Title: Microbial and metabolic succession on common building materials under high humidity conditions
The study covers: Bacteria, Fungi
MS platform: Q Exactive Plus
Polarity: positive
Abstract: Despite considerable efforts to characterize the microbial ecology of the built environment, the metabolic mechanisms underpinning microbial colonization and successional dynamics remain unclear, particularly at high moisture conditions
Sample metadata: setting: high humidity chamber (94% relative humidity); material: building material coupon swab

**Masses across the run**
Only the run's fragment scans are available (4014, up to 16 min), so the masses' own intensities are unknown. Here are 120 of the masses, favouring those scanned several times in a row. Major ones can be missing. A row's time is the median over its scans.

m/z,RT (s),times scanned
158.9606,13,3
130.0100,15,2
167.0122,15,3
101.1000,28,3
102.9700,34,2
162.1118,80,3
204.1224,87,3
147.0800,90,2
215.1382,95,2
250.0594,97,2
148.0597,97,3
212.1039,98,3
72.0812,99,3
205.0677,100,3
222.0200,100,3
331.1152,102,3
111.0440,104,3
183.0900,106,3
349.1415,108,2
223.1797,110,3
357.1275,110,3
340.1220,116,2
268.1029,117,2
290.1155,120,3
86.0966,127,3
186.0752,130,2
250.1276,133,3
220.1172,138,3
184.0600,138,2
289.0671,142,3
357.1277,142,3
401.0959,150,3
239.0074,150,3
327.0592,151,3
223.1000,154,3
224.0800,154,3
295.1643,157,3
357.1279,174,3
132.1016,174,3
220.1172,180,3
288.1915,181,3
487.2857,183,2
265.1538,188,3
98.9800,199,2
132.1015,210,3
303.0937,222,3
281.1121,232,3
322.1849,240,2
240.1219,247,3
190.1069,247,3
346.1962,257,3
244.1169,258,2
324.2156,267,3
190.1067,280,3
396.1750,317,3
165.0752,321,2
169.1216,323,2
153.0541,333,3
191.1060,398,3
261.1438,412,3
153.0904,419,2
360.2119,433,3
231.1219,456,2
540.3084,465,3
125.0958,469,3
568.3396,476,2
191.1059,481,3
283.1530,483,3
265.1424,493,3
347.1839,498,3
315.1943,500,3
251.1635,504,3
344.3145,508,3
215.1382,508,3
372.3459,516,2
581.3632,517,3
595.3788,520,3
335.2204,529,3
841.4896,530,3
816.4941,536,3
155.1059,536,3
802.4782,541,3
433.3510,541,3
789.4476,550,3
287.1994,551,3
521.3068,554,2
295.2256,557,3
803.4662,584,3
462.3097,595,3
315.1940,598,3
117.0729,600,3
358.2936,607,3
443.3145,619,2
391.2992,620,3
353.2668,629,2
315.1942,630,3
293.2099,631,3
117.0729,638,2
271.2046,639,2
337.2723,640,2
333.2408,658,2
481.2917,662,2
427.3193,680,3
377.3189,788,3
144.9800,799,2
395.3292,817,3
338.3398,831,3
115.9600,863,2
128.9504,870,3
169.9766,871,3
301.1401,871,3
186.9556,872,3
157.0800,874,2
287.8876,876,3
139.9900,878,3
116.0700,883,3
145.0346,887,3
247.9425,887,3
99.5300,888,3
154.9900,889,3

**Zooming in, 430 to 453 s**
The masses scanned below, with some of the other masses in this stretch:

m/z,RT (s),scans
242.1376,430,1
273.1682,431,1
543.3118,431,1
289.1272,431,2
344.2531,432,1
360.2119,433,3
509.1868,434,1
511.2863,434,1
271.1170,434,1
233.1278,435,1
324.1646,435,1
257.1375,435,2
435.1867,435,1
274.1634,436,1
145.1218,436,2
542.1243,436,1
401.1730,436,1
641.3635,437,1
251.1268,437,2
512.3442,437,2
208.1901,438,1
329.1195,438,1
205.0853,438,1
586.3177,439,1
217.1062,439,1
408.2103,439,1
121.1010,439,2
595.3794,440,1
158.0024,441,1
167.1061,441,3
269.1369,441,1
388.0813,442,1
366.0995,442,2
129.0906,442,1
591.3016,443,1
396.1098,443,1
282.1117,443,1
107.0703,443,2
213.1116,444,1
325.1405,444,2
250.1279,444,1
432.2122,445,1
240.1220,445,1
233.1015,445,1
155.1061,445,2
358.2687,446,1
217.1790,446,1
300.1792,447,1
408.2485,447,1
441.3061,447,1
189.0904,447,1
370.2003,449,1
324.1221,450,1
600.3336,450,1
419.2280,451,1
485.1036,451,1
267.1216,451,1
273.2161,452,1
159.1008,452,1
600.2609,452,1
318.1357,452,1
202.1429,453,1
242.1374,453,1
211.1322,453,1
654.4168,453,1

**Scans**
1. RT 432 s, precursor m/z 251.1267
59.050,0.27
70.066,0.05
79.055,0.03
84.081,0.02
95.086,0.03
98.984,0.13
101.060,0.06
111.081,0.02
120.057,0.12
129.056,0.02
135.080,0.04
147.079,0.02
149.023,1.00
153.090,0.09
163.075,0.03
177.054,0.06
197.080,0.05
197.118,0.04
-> Ion C14H19O4+, likely [M+H]+ of C14H18O4; structure open. (p = 0.97).
Peak assignments:
  197.080 = C10H13O4+ loss of C4H6
  177.054 = C10H9O3+ loss of C4H10O
  153.090 = C9H13O2+ loss of C5H6O2
  149.023 = C8H5O3+ loss of C6H14O
  120.057 = C8H8O+•
  101.060 = C5H9O2+ loss of C9H10O2
  59.050 = C3H7O+ loss of C11H12O3
Chance of each structure for C14H18O4 [M+H]+:
  Dipropyl phthalate, CCCOC(=O)c1ccccc1C(=O)OCCC, p=14%
  2-O-butyl 1-O-ethyl benzene-1,2-dicarboxylate, CCCCOC(=O)c1ccccc1C(=O)OCC, p=7%
  Diisopropyl phthalate, CC(C)OC(=O)c1ccccc1C(=O)OC(C)C, p=4%
  other, p=75%

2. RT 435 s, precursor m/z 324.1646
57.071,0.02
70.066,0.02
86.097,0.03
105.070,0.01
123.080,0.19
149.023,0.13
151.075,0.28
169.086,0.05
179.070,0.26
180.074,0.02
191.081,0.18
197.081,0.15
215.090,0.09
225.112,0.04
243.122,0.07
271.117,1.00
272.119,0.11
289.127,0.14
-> Tentatively the lipid MG 10:2;O4 (C13H22O8, [M+NH4]+). (p = 0.54).
Peak assignments:
  289.127 = C13H21O7+ loss of H2O + NH3
  271.117 = C13H19O6+ loss of 2 H2O + NH3
  243.122 = C12H19O5+
  215.090 = C10H15O5+
  197.081 = C10H13O4+
  179.070 = C10H11O3+
  169.086 = C9H13O3+
  151.075 = C9H11O2+
  149.023 = C8H5O3+
  123.080 = C8H11O+

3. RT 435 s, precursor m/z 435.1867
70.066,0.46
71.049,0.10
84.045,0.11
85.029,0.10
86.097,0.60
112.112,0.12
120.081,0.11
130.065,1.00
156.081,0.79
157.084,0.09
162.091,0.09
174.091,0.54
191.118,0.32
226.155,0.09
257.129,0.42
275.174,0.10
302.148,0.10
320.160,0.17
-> Fragments with one fitting formula: 156.081 C11H10N+, 130.065 C9H8N+, 120.081 C8H10N+, 112.112 C7H14N+, 86.097 C5H12N+, 85.029 C4H5O2+, 84.045 C4H6NO+, 71.049 C4H7O+, 70.066 C4H8N+. Commonly read as 130.065 (indole methylene), 86.097 (leucine or isoleucine immonium), 70.066 (proline immonium), though other structures fit.

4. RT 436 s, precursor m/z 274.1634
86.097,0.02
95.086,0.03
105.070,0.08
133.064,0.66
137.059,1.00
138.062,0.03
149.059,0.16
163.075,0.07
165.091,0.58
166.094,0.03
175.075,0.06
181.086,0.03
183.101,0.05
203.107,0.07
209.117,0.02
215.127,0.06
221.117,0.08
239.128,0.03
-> Ion C13H24NO5+, likely [M+NH4]+ of C13H20O5; structure open. (p = 0.97).
Peak assignments:
  221.117 = C13H17O3+ loss of 2 H2O + NH3
  215.127 = C11H19O4+ loss of C2H5NO
  203.107 = C13H15O2+
  183.101 = C10H15O3+ loss of C3H9NO2
  175.075 = C11H11O2+
  165.091 = C10H13O2+
  163.075 = C10H11O2+
  149.059 = C9H9O2+
  137.059 = C8H9O2+
  133.064 = C9H9O+
  105.070 = C8H9+
Chance of each structure for C13H20O5 [M+NH4]+:
  2-[4-(3-Hydroxypropyl)-2-methoxyphenoxy]-1,3-propanediol, COc1cc(CCCO)ccc1OC(CO)CO, p=34%
  other, p=66%

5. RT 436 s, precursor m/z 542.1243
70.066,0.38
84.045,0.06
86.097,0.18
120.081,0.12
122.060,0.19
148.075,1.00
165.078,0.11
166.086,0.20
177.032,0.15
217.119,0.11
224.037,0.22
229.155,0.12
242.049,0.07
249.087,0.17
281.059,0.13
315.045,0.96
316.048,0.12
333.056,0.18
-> Candidate ion formulas, none certain: C21H24N3O14+ 0.16. Fragments with one fitting formula: 122.060 C7H8NO+, 120.081 C8H10N+, 86.097 C5H12N+, 84.045 C4H6NO+, 70.066 C4H8N+. Commonly read as 86.097 (leucine or isoleucine immonium), 70.066 (proline immonium), though other structures fit.

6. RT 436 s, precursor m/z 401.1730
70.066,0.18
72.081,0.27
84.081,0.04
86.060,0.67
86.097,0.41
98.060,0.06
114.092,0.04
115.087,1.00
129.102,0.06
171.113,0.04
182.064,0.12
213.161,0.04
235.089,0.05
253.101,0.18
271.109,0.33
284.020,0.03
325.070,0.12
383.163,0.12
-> Candidate ion formulas, none certain: C18H29N2O6S+ 0.23. Precursor loses H2O to 383.163. Fragments with one fitting formula: 129.102 C6H13N2O+, 115.087 C5H11N2O+, 98.060 C5H8NO+, 86.097 C5H12N+, 86.060 C4H8NO+, 72.081 C4H10N+, 70.066 C4H8N+. Commonly read as 86.097 (leucine or isoleucine immonium), 70.066 (proline immonium), though other structures fit.

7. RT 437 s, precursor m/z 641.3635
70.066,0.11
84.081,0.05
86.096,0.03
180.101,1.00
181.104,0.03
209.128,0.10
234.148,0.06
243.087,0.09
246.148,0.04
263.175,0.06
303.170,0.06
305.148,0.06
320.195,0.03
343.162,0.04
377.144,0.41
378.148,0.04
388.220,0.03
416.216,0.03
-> Best ion formula, uncertain: C33H49N6O7+. (p = 0.51).
Peak assignments:
  377.144 = C17H21N4O6+
  303.170 = C17H23N2O3+
  263.175 = C15H23N2O2+
  246.148 = C15H20NO2+
  234.148 = C14H20NO2+
  209.128 = C11H17N2O2+
  180.101 = C10H14NO2+
  84.081 = C5H10N+
  70.066 = C4H8N+

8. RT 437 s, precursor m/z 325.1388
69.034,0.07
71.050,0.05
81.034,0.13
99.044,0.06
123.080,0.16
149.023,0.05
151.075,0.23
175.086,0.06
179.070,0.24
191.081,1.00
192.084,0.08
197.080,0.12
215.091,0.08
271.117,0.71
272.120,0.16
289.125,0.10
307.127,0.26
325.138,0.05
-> Tentatively Quinoxalinedione + 2Methyl +, Cc1cc2[nH]c(=O)c(=O)n(CC(O)C(O)C(O)CO)c2cc1C (C15H20N2O6, [M+H]+). A better scan would help confirm this. (p = 0.64).
Peak assignments:
  325.138 = C15H21N2O6+ (precursor)
  307.127 = C15H19N2O5+ loss of H2O
  271.117 = C13H19O6+ loss of C2H2N2
  215.091 = C10H15O5+ loss of C5H6N2O
  197.080 = C10H13O4+ loss of C5H8N2O2
  191.081 = C10H11N2O2+ loss of C5H10O4
  179.070 = C10H11O3+ loss of C5H10N2O3
  175.086 = C10H11N2O+ loss of C5H10O5
  151.075 = C9H11O2+ loss of C6H10N2O4
  149.023 = C8H5O3+ loss of C7H16N2O3
  123.080 = C8H11O+
  99.044 = C5H7O2+
  81.034 = C5H5O+
  71.050 = C4H7O+
  69.034 = C4H5O+
Chance of each structure for C15H20N2O6 [M+H]+:
  Quinoxalinedione + 2Methyl +, Cc1cc2[nH]c(=O)c(=O)n(CC(O)C(O)C(O)CO)c2cc1C, p=64%
  other, p=36%

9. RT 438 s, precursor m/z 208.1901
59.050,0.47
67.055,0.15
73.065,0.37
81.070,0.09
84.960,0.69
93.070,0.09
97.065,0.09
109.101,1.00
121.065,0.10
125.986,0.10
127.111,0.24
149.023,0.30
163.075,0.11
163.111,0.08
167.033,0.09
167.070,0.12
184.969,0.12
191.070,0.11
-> Best ion formula, uncertain: C10H26NO3+. (p = 0.51).
Peak assignments:
  127.111 = C8H15O+
  109.101 = C8H13+
  97.065 = C6H9O+
  93.070 = C7H9+
  81.070 = C6H9+
  73.065 = C4H9O+
  67.055 = C5H7+
  59.050 = C3H7O+

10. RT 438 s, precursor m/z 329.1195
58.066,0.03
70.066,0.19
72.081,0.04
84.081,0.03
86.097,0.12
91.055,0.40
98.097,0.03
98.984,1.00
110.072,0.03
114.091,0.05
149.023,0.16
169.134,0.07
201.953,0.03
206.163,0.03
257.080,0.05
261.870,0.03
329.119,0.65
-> Elutes with scan 2, and the two masses fit one molecule, C13H22O8, as [M+NH4]+ there and [M+Na]+ here. From this scan alone: Fragments with one fitting formula: 91.055 C7H7+, 86.097 C5H12N+, 70.066 C4H8N+. Commonly read as 91.055 (benzyl or tropylium), 70.066 (proline immonium), though other structures fit.

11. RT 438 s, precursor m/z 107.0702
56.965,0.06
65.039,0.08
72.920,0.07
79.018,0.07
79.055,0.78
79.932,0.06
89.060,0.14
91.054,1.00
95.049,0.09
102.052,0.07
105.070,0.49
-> Ion formula C4H11O3+; adduct and structure open. A better scan would help confirm this. Much of the strong signal is not assigned to this ion.

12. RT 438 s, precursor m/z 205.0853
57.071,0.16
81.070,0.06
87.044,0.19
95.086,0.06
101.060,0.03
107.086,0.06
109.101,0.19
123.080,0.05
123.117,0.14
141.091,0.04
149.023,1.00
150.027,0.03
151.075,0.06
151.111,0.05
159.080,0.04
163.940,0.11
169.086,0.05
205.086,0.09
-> Ion formula C12H13O3+; adduct and structure open. (p = 1.00).
Peak assignments:
  205.086 = C12H13O3+ (precursor)
  151.075 = C9H11O2+ loss of C3H2O
  149.023 = C8H5O3+ loss of C4H8
  123.080 = C8H11O+ loss of C4H2O2
  107.086 = C8H11+ loss of C4H2O3
  87.044 = C4H7O2+ loss of C8H6O
  81.070 = C6H9+ loss of C6H4O3
  57.071 = C4H9+ loss of C8H4O3

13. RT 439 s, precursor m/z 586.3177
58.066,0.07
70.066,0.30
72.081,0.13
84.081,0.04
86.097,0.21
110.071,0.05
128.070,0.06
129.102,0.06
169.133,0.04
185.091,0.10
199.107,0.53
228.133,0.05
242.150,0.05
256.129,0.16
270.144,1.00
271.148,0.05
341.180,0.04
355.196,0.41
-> Fragments with one fitting formula: 129.102 C6H13N2O+, 128.070 C6H10NO2+, 86.097 C5H12N+, 72.081 C4H10N+, 70.066 C4H8N+, 58.066 C3H8N+. Commonly read as 86.097 (leucine or isoleucine immonium), 70.066 (proline immonium), though other structures fit.

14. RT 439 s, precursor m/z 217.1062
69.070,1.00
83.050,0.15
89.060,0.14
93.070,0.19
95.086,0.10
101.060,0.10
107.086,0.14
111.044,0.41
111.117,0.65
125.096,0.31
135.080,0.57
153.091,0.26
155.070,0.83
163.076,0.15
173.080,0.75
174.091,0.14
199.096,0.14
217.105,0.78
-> Ion formula C10H17O5+; adduct and structure open. (p = 0.93).
Peak assignments:
  217.105 = C10H17O5+ (precursor)
  199.096 = C10H15O4+ loss of H2O
  173.080 = C8H13O4+ loss of C2H4O
  163.076 = C10H11O2+ loss of 3 H2O
  155.070 = C8H11O3+ loss of C2H6O2
  153.091 = C9H13O2+ loss of CH2O2 + H2O
  135.080 = C9H11O+
  125.096 = C8H13O+ loss of C2H4O4
  111.117 = C8H15+ loss of C2H2O5
  111.044 = C6H7O2+ loss of C4H10O3
  107.086 = C8H11+ loss of C2H6O5
  101.060 = C5H9O2+ loss of C5H8O3
  95.086 = C7H11+ loss of C3H6O5
  93.070 = C7H9+ loss of C3H8O5
  89.060 = C4H9O2+ loss of C6H8O3
  83.050 = C5H7O+ loss of C5H10O4
  69.070 = C5H9+ loss of C5H8O5

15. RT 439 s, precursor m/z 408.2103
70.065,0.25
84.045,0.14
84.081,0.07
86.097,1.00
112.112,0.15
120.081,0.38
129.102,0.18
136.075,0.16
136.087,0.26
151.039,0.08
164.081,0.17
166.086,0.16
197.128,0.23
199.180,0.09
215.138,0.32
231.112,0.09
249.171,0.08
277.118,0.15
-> Ion C20H30N3O6+, likely [M+H]+ of C20H29N3O6; structure open. (p = 0.90).
Peak assignments:
  277.118 = C14H17N2O4+ loss of C6H13NO2
  231.112 = C13H15N2O2+ loss of C7H15NO4
  215.138 = C10H19N2O3+ loss of C10H11NO3
  199.180 = C11H23N2O+
  197.128 = C10H17N2O2+
  166.086 = C9H12NO2+
  164.081 = C8H10N3O+
  151.039 = C8H7O3+
  136.087 = C7H10N3+
  136.075 = C8H10NO+
  129.102 = C6H13N2O+
  120.081 = C8H10N+
  112.112 = C7H14N+
  86.097 = C5H12N+
  84.081 = C5H10N+
  84.045 = C4H6NO+
  70.065 = C4H8N+
Chance of each structure for C20H29N3O6 [M+H]+:
  Leu-Glu-Phe, CC(C)CC(N)C(=O)NC(CCC(=O)O)C(=O)NC(Cc1ccccc1)C(=O)O, p=19%
  Glu-Ile-Phe, CCC(C)C(NC(=O)C(N)CCC(=O)O)C(=O)NC(Cc1ccccc1)C(=O)O, p=10%
  Glu-Leu-Phe, CC(C)CC(NC(=O)C(N)CCC(=O)O)C(=O)NC(Cc1ccccc1)C(=O)O, p=5%
  Leu-Phe-Glu, CC(C)CC(N)C(=O)NC(Cc1ccccc1)C(=O)NC(CCC(=O)O)C(=O)O, p=5%
  other, p=61%

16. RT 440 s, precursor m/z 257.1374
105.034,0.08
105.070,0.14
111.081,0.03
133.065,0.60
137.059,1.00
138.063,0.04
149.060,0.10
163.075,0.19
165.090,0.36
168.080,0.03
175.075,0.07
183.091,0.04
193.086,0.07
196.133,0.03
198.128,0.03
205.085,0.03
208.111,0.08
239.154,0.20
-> Appears at about the same time as scan 4, and together they fit one molecule, C13H20O5, as [M+NH4]+ there and [M+H]+ here. Tentatively 2-[4-(3-Hydroxypropyl)-2-methoxyphenoxy]-1,3-propanediol, COc1cc(CCCO)ccc1OC(CO)CO (C13H20O5, [M+H]+). (p = 0.61).
Peak assignments:
  193.086 = C11H13O3+
  175.075 = C11H11O2+
  165.090 = C10H13O2+ loss of C3H8O3
  163.075 = C10H11O2+
  137.059 = C8H9O2+ loss of C5H12O3
  133.065 = C9H9O+
  105.070 = C8H9+ loss of C5H12O5
  105.034 = C7H5O+
Chance of each structure for C13H20O5 [M+H]+:
  2-[4-(3-Hydroxypropyl)-2-methoxyphenoxy]-1,3-propanediol, COc1cc(CCCO)ccc1OC(CO)CO, p=61%
  other, p=39%

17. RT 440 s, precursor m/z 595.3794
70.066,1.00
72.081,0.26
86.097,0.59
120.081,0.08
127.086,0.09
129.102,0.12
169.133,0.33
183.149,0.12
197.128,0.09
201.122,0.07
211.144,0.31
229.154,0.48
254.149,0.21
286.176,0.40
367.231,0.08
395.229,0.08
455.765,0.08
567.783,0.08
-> Best ion formula, uncertain: C29H51N6O7+. (p = 0.58).
Peak assignments:
  395.229 = C19H31N4O5+
  286.176 = C13H24N3O4+
  254.149 = C12H20N3O3+
  229.154 = C11H21N2O3+
  211.144 = C11H19N2O2+
  197.128 = C10H17N2O2+
  183.149 = C10H19N2O+
  169.133 = C9H17N2O+
  129.102 = C6H13N2O+
  127.086 = C6H11N2O+
  120.081 = C8H10N+
  86.097 = C5H12N+
  72.081 = C4H10N+
  70.066 = C4H8N+

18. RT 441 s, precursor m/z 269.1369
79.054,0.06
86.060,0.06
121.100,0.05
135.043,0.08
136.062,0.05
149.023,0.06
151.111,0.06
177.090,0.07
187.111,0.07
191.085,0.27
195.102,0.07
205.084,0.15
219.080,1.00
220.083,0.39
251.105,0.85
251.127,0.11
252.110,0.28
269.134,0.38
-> Ion formula C14H21O5+; adduct and structure open. A better scan would help confirm this. Much of the strong signal is not assigned to this ion.

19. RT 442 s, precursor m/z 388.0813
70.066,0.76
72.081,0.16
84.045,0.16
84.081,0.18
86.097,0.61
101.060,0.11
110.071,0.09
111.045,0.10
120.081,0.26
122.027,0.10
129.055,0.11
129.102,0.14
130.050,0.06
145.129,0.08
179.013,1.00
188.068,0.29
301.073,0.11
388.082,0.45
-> Fragments with one fitting formula: 130.050 C5H8NO3+, 129.102 C6H13N2O+, 129.055 C6H9O3+, 120.081 C8H10N+, 110.071 C5H8N3+, 101.060 C5H9O2+, 86.097 C5H12N+, 84.081 C5H10N+, 84.045 C4H6NO+, 72.081 C4H10N+, 70.066 C4H8N+. Commonly read as 120.081 (phenylalanine immonium), 86.097 (leucine or isoleucine immonium), 84.081 (lysine or pipecolate immonium), though other structures fit.

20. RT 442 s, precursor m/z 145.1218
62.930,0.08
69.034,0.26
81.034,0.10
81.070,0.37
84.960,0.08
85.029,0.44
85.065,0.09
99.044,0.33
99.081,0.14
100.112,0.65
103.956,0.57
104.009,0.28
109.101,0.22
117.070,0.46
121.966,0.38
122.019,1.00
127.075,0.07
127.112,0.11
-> Ion C8H17O2+, likely [M+H]+ of C8H16O2; structure open. Much of the strong signal is not assigned to this ion.

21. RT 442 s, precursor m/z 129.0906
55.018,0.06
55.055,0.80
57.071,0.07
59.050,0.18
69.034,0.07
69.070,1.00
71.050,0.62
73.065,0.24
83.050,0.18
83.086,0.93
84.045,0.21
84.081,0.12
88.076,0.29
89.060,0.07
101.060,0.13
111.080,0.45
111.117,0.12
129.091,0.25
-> Precursor loses H2O to 111.080, CH2O2 to 83.086, C2H6O to 83.050, C2H4O2 to 69.070. Fragments with one fitting formula: 111.080 C7H11O+, 101.060 C5H9O2+, 89.060 C4H9O2+, 88.076 C4H10NO+, 84.081 C5H10N+, 84.045 C4H6NO+, 83.086 C6H11+, 83.050 C5H7O+, 73.065 C4H9O+, 71.050 C4H7O+, 69.070 C5H9+, 69.034 C4H5O+, 59.050 C3H7O+, 55.018 C3H3O+. Commonly read as 84.045 (glutamate or glutamine fragment), though other structures fit.

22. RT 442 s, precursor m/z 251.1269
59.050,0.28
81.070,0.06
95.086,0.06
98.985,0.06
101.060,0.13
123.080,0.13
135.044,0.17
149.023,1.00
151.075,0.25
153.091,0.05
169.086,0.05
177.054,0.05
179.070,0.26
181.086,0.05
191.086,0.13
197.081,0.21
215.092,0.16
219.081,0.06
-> Ion C14H19O4+, likely [M+H]+ of C14H18O4; structure open. (p = 0.98).
Peak assignments:
  197.081 = C10H13O4+ loss of C4H6
  181.086 = C10H13O3+ loss of C4H6O
  179.070 = C10H11O3+ loss of C4H8O
  177.054 = C10H9O3+ loss of C4H10O
  169.086 = C9H13O3+ loss of C5H6O
  153.091 = C9H13O2+ loss of C5H6O2
  151.075 = C9H11O2+ loss of C5H8O2
  149.023 = C8H5O3+ loss of C6H14O
  135.044 = C8H7O2+ loss of C6H12O2
  123.080 = C8H11O+ loss of C6H8O3
  101.060 = C5H9O2+ loss of C9H10O2
  95.086 = C7H11+ loss of C7H8O4
  81.070 = C6H9+ loss of C8H10O4
  59.050 = C3H7O+ loss of C11H12O3

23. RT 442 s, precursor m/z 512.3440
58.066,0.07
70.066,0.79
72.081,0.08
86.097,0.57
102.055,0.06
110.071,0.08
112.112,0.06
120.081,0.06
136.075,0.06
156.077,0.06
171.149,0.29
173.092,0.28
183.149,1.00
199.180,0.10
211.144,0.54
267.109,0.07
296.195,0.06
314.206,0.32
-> Fragments with one fitting formula: 173.092 C7H13N2O3+, 156.077 C6H10N3O2+, 120.081 C8H10N+, 112.112 C7H14N+, 110.071 C5H8N3+, 102.055 C4H8NO2+, 86.097 C5H12N+, 72.081 C4H10N+, 70.066 C4H8N+, 58.066 C3H8N+. Commonly read as 86.097 (leucine or isoleucine immonium), 70.066 (proline immonium), though other structures fit.

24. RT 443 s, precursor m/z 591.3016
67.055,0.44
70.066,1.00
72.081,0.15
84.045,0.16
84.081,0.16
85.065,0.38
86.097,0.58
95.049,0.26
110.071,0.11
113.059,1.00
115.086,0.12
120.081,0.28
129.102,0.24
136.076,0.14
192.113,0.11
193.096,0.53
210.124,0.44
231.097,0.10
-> Fragments with one fitting formula: 136.076 C8H10NO+, 129.102 C6H13N2O+, 120.081 C8H10N+, 115.086 C5H11N2O+, 113.059 C6H9O2+, 95.049 C6H7O+, 86.097 C5H12N+, 85.065 C5H9O+, 84.081 C5H10N+, 84.045 C4H6NO+, 72.081 C4H10N+, 70.066 C4H8N+, 67.055 C5H7+. Commonly read as 120.081 (phenylalanine immonium), 86.097 (leucine or isoleucine immonium), 84.081 (lysine or pipecolate immonium), though other structures fit.

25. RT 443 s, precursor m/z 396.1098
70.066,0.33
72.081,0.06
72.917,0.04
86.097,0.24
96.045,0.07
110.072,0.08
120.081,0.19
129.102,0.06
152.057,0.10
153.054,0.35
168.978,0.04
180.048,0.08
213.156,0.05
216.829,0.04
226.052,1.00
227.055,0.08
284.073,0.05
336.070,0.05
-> Fragments with one fitting formula: 129.102 C6H13N2O+, 120.081 C8H10N+, 96.045 C5H6NO+, 86.097 C5H12N+, 72.081 C4H10N+, 70.066 C4H8N+. Commonly read as 120.081 (phenylalanine immonium), 86.097 (leucine or isoleucine immonium), 70.066 (proline immonium), though other structures fit.

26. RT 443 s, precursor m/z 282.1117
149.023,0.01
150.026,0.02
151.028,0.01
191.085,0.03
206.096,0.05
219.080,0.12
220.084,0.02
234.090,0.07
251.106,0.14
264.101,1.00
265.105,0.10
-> Ion C17H16NO3+, likely [M+H]+ of C17H15NO3; structure open. (p = 0.96).
Peak assignments:
  264.101 = C17H14NO2+ loss of H2O
  234.090 = C16H12NO+ loss of CH4O2
  219.080 = C16H11O+ loss of CH5NO2
  206.096 = C15H12N+ loss of C2H4O3
Chance of each structure for C17H15NO3 [M+H]+:
  Noroliveroline, OC1c2ccccc2-c2c3c(cc4c2C1NCC4)OCO3, p=22%
  ON1CCc2cc3c(c4c2C1Cc1ccccc1-4)OCO3 (in silico), p=7%
  CC1(O)c2ccccc2C2NC(=O)OC2c2ccccc21, p=6%
  OC(c1ccccc1)C1NC=Cc2cc3c(cc21)OCO3 (in silico), p=3%
  other, p=62%

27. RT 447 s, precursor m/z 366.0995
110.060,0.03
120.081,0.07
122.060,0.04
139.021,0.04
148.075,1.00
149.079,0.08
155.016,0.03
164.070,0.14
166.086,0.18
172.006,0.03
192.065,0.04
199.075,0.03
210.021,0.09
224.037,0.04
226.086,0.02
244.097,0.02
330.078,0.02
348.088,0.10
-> Best ion formula, uncertain: C17H20NO6S+. (p = 0.51).
Peak assignments:
  348.088 = C17H18NO5S+ loss of H2O
  210.021 = C9H8NO3S+ loss of C8H12O3
  192.065 = C10H10NO3+ loss of C7H10O3S
  166.086 = C9H12NO2+
  164.070 = C9H10NO2+
  148.075 = C9H10NO+
  120.081 = C8H10N+

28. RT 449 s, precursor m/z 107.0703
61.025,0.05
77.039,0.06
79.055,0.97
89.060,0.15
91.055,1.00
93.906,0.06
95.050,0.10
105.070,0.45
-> Ion formula C4H11O3+; adduct and structure open. A better scan would help confirm this. Much of the strong signal is not assigned to this ion.

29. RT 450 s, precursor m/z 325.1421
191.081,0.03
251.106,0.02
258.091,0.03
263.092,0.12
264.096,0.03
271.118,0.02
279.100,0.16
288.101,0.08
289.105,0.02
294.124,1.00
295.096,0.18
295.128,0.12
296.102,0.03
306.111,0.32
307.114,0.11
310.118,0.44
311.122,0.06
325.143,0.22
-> Ion C20H21O4+, likely [M+H]+ of C20H20O4; structure open. (p = 0.74).
Peak assignments:
  325.143 = C20H21O4+ (precursor)
  310.118 = C19H18O4+•
  295.096 = C18H15O4+ loss of C2H6
  294.124 = C19H18O3+•
  279.100 = C18H15O3+ loss of C2H6O

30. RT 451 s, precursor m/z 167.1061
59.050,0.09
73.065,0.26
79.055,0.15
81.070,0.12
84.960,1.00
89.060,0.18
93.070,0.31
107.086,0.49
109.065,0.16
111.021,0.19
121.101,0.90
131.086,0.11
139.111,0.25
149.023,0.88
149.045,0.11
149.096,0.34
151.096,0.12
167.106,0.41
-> Ion C10H15O2+, likely [M+H]+ of C10H14O2; structure open. (p = 0.81).
Peak assignments:
  167.106 = C10H15O2+ (precursor)
  149.096 = C10H13O+ loss of H2O
  139.111 = C9H15O+ loss of CO
  131.086 = C10H11+ loss of 2 H2O
  121.101 = C9H13+ loss of CH2O2
  109.065 = C7H9O+ loss of C3H6O
  107.086 = C8H11+ loss of C2H4O2
  93.070 = C7H9+ loss of C3H6O2
  81.070 = C6H9+ loss of C4H6O2
  79.055 = C6H7+ loss of C4H8O2
  73.065 = C4H9O+ loss of C6H6O
  59.050 = C3H7O+ loss of C7H8O
Chance of each structure for C10H14O2 [M+H]+:
  C=C(C)C1CC(=O)C2(C)OC2C1, p=18%
  Nepetalactone, CC1=COC(=O)C2C(C)CCC12, p=11%
  Wine lactone, CC1=CC2OC(=O)C(C)C2CC1, p=7%
  other, p=64%

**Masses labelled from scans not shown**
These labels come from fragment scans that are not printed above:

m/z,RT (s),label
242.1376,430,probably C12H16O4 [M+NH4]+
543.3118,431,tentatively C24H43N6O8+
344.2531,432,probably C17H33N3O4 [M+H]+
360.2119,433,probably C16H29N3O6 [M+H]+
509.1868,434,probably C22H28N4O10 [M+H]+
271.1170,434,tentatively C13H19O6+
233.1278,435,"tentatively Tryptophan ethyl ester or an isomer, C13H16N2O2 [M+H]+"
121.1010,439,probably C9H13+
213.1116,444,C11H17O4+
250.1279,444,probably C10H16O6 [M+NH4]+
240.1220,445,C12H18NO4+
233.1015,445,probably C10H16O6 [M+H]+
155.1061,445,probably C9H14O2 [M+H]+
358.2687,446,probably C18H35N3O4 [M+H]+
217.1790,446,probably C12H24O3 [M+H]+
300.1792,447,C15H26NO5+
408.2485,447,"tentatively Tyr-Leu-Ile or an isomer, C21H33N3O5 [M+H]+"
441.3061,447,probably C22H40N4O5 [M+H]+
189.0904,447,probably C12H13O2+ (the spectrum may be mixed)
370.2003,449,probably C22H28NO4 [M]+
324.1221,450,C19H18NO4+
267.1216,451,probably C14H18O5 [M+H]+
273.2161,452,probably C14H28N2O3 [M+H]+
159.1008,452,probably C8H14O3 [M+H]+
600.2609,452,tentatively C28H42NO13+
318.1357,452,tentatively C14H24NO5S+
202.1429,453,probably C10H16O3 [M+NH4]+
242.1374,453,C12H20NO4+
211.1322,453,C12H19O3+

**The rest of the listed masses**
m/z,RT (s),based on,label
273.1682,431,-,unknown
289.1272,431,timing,probably [M+H-H2O]+ of the molecule that gives 324.1646 (tentatively MG 10:2;O4)
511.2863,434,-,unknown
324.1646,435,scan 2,"tentatively MG 10:2;O4, C13H22O8 [M+NH4]+"
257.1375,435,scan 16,"tentatively 2-[4-(3-Hydroxypropyl)-2-methoxyphenoxy]-1,3-propanediol, C13H20O5 [M+H]+"
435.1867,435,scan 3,unknown
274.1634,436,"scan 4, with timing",probably [M+NH4]+ of the molecule that gives 257.1375 (C13H20O5)
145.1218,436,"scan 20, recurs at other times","probably C8H16O2 [M+H]+ (the spectrum may be mixed) (perhaps background, or a peak's tail)"
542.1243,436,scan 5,unknown
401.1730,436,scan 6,unknown
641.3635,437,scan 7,tentatively C33H49N6O7+
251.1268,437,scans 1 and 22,probably C14H18O4 [M+H]+
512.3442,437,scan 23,unknown
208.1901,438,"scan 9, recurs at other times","tentatively C10H26NO3+ (perhaps background, or a peak's tail)"
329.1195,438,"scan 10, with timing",probably [M+Na]+ of the molecule that gives 324.1646 (tentatively MG 10:2;O4)
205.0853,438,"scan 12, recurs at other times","C12H13O3+ (perhaps background, or a peak's tail)"
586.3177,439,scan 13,unknown
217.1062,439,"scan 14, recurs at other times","C10H17O5+ (perhaps background, or a peak's tail)"
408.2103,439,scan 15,probably C20H29N3O6 [M+H]+
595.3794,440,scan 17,tentatively C29H51N6O7+
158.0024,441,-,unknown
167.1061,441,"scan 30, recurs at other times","probably C10H14O2 [M+H]+ (perhaps background, or a peak's tail)"
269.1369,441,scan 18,probably C14H21O5+ (the spectrum may be mixed)
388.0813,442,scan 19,unknown
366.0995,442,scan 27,tentatively C17H20NO6S+
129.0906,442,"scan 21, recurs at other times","unknown (perhaps background, or a peak's tail)"
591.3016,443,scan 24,unknown
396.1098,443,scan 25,unknown
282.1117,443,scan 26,probably C17H15NO3 [M+H]+
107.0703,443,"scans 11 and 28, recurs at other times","probably C4H11O3+ (the spectrum may be mixed) (perhaps background, or a peak's tail)"
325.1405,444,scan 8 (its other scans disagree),"tentatively Quinoxalinedione + 2Methyl +, C15H20N2O6 [M+H]+"
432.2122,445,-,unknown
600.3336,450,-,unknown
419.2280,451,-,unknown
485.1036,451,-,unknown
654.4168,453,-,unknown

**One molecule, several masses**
- At 435 s, 3 masses probably come from one molecule, tentatively MG 10:2;O4 (C13H22O8): 324.1646 [M+NH4]+, 329.1195 [M+Na]+ and 289.1272 [M+H-H2O]+.
- At 435 s, 2 masses probably come from one molecule, tentatively 2-[4-(3-Hydroxypropyl)-2-methoxyphenoxy]-1,3-propanediol (C13H20O5): 257.1375 [M+H]+ and 274.1634 [M+NH4]+.